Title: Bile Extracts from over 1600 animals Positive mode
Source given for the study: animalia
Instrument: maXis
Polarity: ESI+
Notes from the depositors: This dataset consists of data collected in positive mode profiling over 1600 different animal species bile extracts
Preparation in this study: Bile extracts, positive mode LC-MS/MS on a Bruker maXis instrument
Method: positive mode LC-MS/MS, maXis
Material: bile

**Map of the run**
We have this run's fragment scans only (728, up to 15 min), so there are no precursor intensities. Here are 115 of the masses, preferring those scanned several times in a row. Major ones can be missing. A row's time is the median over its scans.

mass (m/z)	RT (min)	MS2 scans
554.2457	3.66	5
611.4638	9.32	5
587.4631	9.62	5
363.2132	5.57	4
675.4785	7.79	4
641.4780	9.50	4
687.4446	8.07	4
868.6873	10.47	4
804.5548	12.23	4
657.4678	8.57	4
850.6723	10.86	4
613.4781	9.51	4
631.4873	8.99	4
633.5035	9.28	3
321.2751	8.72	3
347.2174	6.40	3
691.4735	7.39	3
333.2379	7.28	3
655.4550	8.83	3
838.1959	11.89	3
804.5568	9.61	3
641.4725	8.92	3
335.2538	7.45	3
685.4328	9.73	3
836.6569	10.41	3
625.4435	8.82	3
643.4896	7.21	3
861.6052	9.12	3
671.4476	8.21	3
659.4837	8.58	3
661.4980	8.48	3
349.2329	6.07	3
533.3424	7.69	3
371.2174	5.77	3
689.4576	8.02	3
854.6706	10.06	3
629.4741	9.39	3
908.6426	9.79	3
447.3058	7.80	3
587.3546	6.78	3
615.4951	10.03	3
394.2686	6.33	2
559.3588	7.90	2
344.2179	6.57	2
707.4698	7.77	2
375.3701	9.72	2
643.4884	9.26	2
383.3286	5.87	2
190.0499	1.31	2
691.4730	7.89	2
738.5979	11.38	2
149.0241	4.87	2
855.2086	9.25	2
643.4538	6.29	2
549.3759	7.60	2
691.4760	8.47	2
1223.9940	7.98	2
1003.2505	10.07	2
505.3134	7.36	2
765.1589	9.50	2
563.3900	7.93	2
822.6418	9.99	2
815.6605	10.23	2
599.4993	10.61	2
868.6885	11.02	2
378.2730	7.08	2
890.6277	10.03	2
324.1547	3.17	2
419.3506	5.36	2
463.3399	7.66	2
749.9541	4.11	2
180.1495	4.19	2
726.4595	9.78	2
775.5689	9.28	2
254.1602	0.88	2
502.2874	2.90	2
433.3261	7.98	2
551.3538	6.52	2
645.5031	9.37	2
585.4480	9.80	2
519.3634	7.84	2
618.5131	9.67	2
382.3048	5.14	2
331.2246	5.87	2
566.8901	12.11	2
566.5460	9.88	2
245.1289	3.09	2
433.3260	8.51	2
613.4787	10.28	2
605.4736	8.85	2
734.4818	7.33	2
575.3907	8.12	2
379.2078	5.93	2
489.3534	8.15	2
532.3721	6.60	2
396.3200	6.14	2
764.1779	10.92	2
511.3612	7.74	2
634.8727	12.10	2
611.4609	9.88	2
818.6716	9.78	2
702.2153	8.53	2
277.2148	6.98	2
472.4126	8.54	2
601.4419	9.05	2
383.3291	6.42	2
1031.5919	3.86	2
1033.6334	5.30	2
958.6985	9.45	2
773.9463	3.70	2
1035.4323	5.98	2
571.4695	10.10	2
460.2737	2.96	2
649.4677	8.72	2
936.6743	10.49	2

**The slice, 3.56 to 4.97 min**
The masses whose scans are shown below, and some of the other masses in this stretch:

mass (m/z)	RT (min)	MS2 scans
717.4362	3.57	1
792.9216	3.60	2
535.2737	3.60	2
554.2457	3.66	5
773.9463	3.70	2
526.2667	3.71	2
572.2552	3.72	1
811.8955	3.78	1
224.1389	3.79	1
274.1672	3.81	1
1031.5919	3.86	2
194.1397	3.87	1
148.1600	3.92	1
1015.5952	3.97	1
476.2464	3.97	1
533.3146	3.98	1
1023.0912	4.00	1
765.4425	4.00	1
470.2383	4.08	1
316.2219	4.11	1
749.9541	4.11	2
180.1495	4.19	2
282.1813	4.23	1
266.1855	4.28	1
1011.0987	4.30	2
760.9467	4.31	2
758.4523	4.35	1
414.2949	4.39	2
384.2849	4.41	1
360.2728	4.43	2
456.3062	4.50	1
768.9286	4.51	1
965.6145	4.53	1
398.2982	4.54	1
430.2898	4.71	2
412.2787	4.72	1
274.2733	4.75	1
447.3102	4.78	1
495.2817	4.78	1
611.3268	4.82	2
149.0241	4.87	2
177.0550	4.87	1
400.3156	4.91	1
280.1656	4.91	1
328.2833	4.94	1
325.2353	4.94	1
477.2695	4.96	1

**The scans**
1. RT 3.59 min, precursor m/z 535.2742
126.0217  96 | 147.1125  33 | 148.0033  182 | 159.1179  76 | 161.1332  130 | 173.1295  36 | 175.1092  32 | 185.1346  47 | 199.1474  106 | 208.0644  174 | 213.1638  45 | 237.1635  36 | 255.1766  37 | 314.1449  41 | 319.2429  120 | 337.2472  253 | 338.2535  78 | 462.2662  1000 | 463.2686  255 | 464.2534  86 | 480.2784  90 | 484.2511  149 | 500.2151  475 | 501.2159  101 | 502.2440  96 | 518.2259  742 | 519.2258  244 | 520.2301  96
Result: By mass alone: 161.1332 C12H17+, 159.1179 C12H15+.

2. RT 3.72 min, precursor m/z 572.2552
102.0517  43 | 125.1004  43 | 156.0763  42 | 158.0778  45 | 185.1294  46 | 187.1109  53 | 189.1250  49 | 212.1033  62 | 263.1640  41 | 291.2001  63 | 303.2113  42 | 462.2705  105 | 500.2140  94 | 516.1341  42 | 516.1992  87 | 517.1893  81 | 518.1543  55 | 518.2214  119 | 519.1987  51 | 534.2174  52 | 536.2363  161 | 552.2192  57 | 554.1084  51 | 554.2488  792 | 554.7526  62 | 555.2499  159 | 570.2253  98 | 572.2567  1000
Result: Neutral losses: H2O to 554.2488, 2 H2O to 536.2363. By mass alone: 156.0763 C6H10N3O2+.

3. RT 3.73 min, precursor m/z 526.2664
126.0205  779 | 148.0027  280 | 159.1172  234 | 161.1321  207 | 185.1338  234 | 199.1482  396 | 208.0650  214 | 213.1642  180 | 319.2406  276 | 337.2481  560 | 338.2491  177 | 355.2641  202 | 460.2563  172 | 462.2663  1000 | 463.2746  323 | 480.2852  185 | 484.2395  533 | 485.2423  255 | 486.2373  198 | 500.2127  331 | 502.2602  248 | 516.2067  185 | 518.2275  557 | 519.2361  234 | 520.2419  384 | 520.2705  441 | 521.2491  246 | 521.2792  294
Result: By mass alone: 161.1321 C12H17+, 159.1172 C12H15+.

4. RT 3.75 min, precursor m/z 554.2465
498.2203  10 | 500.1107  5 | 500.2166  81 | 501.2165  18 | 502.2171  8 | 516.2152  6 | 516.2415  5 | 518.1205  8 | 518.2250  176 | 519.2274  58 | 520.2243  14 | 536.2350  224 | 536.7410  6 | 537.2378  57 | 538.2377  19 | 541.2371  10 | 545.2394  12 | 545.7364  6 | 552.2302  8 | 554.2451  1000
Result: Candidate ion formulas, none certain: C27H35F3N3O6+ 0.11. Neutral losses: 3 H2O to 500.2166.

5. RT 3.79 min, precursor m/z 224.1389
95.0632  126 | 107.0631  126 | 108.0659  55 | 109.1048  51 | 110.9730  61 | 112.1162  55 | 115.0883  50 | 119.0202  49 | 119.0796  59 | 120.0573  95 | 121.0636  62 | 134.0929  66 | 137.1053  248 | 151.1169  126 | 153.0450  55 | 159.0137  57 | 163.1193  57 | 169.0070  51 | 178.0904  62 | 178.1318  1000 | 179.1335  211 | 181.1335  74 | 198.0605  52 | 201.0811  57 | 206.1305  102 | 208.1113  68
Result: Composition C11H18N3O2+; not identified further.

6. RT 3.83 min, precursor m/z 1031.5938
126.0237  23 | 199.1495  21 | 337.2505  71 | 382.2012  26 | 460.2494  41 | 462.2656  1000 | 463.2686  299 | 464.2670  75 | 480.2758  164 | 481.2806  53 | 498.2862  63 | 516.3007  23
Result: Composition C52H91N2O14S2+; not identified further. Estimated probability 1.00. Class: Steroids and steroid derivatives.

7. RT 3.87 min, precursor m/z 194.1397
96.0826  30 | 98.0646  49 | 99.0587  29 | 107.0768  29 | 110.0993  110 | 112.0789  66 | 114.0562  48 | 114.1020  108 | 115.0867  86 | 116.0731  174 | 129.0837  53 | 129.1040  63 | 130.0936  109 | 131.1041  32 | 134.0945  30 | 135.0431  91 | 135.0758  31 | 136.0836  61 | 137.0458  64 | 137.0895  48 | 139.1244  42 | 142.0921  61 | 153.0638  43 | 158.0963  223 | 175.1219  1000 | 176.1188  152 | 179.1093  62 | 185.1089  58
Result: Best ion formula, uncertain: C9H16N5+. This spectrum alone may not be enough to confirm it. Much of the strong signal is not assigned to this ion.

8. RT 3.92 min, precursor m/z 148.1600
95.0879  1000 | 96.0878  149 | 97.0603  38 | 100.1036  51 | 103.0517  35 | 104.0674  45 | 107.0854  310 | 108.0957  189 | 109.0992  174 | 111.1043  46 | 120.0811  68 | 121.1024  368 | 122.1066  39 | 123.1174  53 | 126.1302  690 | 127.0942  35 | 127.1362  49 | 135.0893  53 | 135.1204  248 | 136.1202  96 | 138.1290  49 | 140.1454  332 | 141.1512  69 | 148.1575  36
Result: Unknown.

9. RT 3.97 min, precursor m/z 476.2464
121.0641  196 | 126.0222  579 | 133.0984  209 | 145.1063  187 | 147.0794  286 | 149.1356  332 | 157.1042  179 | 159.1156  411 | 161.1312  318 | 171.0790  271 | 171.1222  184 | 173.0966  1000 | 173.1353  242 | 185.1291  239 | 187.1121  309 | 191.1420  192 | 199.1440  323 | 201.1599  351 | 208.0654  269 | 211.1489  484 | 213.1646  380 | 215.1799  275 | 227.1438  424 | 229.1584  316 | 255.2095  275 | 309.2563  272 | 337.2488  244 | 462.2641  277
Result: Not annotated.

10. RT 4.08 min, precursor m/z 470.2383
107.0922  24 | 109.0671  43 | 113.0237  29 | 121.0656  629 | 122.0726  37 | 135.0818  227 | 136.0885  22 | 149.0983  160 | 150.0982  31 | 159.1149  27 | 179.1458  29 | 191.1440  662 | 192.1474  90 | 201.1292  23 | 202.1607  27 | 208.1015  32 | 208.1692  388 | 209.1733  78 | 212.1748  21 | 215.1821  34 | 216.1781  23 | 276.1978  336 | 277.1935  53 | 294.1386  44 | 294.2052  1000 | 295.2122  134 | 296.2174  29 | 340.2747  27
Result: C23H36NO9+; most likely C23H35NO9 as [M+H]+. No structure assigned. Estimated probability 0.95.
Peak formulas, by exact mass: 121.0656 C8H9O+ | 191.1440 C13H19O+ | 208.1692 C13H22NO+ | 276.1978 C17H26NO2+ | 294.2052 C17H28NO3+ | 295.2122 C14H31O6+

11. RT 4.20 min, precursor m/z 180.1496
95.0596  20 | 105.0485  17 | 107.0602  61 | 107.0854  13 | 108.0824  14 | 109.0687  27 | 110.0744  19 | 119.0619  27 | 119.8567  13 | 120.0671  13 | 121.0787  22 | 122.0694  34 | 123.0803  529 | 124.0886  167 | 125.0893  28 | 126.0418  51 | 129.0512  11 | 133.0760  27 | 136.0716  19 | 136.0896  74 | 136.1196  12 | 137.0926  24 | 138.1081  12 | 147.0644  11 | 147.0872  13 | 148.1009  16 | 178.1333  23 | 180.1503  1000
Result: Neutral losses: C4H8 to 124.0886. By mass alone: 107.0602 C6H7N2+.

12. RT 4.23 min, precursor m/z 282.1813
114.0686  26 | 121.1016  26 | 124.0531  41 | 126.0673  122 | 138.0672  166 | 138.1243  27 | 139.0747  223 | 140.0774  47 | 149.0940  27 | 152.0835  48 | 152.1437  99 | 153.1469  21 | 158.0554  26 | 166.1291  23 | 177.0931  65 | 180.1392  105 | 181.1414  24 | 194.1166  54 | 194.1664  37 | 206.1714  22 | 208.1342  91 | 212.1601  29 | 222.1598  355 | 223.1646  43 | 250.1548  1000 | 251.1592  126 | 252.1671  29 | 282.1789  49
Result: C14H24N3O3+; most likely C14H23N3O3 as [M+H]+. No structure assigned. Estimated probability 0.83.
Peak formulas, by exact mass: 138.0672 C6H8N3O+ | 139.0747 C8H11O2+ | 152.1437 C10H18N+ | 180.1392 C11H18NO+ | 194.1166 C11H16NO2+ loss of C3H8N2O | 208.1342 C12H18NO2+ loss of C2H6N2O | 222.1598 C12H20N3O+ loss of C2H4O2 | 250.1548 C13H20N3O2+ loss of CH4O | 282.1789 precursor

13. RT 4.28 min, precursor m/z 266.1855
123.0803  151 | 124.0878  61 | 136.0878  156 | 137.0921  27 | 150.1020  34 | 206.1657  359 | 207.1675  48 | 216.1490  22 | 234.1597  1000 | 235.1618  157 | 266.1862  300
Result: Candidate ion formulas, none certain: C14H24N3O2+ 0.69. If right, neutral C14H23N3O2, [M+H]+. Assuming C14H24N3O2+: assigned ions: 234.1597 C13H20N3O+, 206.1657 C12H20N3+, 136.0878 C7H10N3+, 124.0878 C6H10N3+, 123.0803 C8H11O+. Neutral losses: CH4O to 234.1597, C2H4O2 to 206.1657.

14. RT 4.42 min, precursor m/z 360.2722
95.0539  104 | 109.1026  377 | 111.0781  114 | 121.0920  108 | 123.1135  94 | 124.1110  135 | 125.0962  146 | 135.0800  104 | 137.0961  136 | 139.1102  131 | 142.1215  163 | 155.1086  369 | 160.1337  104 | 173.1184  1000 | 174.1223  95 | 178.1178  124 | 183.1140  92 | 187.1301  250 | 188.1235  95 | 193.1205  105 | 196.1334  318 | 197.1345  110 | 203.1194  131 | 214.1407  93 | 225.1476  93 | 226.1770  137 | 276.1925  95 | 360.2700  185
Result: Best ion formula, uncertain: C19H38NO5+. This scan alone may not settle the call.

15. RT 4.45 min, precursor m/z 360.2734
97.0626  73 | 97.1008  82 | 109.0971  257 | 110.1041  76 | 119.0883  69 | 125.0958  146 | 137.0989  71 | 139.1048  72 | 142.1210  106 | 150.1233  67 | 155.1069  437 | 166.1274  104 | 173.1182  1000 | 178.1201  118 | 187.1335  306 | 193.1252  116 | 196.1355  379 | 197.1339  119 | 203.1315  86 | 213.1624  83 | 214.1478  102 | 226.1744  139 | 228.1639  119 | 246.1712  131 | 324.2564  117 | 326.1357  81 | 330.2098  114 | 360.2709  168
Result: Best ion formula, uncertain: C19H38NO5+. Estimated probability 0.80.
Peak formulas, by exact mass: 97.1008 C7H13+ | 125.0958 C8H13O+ | 155.1069 C9H15O2+ | 173.1182 C9H17O3+ | 187.1335 C10H19O3+ | 197.1339 C15H17+ | 246.1712 C12H24NO4+ | 360.2709 precursor

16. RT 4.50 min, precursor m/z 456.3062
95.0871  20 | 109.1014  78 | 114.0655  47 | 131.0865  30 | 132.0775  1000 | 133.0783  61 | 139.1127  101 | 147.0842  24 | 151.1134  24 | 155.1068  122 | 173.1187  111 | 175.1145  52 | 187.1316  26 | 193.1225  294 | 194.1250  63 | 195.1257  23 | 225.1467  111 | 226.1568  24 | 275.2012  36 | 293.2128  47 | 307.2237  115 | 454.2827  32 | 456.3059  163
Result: By mass alone: 139.1127 C9H15O+, 109.1014 C8H13+.

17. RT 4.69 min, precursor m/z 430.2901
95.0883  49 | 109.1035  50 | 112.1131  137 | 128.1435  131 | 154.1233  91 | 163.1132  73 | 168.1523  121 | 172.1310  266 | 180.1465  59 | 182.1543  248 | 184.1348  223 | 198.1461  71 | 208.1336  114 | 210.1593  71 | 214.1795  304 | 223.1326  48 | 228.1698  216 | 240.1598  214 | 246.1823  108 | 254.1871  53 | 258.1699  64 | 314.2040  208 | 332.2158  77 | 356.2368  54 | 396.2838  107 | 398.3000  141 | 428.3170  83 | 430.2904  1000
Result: By mass alone: 154.1233 C9H16NO+, 128.1435 C8H18N+, 112.1131 C7H14N+.

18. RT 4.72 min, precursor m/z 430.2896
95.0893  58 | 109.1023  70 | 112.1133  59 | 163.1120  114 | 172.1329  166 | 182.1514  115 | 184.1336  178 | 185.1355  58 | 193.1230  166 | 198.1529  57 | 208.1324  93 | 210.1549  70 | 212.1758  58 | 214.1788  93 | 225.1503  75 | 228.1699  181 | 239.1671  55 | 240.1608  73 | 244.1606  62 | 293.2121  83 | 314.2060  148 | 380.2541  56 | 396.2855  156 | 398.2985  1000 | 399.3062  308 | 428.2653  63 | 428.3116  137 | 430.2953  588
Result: By mass alone: 112.1133 C7H14N+, 109.1023 C8H13+.

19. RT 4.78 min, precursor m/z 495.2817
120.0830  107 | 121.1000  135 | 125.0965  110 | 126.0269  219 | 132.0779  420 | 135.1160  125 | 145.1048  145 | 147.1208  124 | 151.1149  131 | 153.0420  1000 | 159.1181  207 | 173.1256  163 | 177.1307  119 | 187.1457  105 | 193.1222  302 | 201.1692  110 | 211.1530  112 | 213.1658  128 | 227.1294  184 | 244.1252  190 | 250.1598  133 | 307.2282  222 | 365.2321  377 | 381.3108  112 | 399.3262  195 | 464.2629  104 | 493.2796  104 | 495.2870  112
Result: By mass alone: 159.1181 C12H15+.

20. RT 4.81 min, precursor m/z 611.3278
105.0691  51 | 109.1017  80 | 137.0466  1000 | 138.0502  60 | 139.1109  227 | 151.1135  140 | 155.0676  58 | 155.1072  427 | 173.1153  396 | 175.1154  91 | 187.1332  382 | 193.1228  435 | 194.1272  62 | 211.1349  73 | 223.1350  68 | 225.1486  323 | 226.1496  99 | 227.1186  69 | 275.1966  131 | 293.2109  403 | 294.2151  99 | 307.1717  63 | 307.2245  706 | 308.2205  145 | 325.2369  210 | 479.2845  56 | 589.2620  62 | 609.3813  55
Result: By mass alone: 155.1072 C9H15O2+, 109.1017 C8H13+.

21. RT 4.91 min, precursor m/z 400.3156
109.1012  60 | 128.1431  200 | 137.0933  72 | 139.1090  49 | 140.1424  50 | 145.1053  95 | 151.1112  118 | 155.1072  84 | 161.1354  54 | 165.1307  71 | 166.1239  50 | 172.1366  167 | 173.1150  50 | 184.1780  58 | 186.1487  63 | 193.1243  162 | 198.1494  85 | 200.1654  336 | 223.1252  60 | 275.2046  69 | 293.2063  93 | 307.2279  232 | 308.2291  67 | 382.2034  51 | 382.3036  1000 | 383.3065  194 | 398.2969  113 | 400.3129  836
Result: By mass alone: 155.1072 C9H15O2+, 140.1424 C9H18N+, 128.1431 C8H18N+, 109.1012 C8H13+.

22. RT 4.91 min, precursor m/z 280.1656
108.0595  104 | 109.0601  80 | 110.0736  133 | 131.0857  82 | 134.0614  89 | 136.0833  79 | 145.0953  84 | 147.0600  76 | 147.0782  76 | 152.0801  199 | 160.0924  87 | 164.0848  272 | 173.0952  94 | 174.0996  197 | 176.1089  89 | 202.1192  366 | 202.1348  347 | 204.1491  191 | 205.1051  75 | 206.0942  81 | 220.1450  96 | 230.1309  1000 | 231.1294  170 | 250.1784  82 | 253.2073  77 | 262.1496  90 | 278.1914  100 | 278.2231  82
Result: Neutral losses: C6H6 to 202.1192. By mass alone: 131.0857 C10H11+.

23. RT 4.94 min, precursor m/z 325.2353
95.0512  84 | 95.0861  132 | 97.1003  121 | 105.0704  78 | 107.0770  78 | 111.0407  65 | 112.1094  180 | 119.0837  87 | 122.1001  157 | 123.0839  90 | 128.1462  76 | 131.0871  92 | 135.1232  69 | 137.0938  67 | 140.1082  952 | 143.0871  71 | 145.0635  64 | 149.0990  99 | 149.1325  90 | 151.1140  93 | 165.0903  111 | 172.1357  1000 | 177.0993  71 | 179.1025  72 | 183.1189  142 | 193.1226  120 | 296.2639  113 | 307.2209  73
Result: Best ion formula, uncertain: C19H33O4+. This spectrum alone may not be enough to confirm it. Much of the strong signal is not assigned to this ion.

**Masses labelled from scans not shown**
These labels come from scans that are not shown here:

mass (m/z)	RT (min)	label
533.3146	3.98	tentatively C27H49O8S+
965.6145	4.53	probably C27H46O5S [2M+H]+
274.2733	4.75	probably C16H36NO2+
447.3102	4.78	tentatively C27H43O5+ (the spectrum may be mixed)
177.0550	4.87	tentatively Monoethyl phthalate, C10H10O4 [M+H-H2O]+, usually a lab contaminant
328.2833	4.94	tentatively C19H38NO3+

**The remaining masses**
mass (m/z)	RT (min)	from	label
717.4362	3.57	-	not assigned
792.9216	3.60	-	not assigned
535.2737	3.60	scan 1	not assigned
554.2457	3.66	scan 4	not assigned
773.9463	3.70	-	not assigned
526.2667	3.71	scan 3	not assigned
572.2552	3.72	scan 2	not assigned
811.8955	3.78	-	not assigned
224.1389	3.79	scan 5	probably C11H18N3O2+
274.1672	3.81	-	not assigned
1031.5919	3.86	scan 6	C52H91N2O14S2+
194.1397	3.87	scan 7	tentatively C9H16N5+ (the spectrum may be mixed)
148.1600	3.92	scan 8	not assigned
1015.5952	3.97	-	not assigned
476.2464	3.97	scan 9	not assigned
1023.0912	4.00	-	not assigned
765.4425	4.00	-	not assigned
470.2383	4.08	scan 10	probably C23H35NO9 [M+H]+
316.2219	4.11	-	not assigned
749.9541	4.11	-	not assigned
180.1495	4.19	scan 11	not assigned
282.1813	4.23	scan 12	probably C14H23N3O3 [M+H]+
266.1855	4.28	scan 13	not assigned
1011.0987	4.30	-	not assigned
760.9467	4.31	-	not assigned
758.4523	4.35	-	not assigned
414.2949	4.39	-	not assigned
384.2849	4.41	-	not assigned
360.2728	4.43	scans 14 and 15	tentatively C19H38NO5+
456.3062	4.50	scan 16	not assigned
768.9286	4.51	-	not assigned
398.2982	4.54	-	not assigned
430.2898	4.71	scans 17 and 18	not assigned
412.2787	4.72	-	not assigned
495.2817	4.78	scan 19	not assigned
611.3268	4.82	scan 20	not assigned
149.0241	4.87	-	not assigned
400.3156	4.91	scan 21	not assigned
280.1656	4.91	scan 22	not assigned
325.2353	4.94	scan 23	tentatively C19H33O4+ (the spectrum may be mixed)
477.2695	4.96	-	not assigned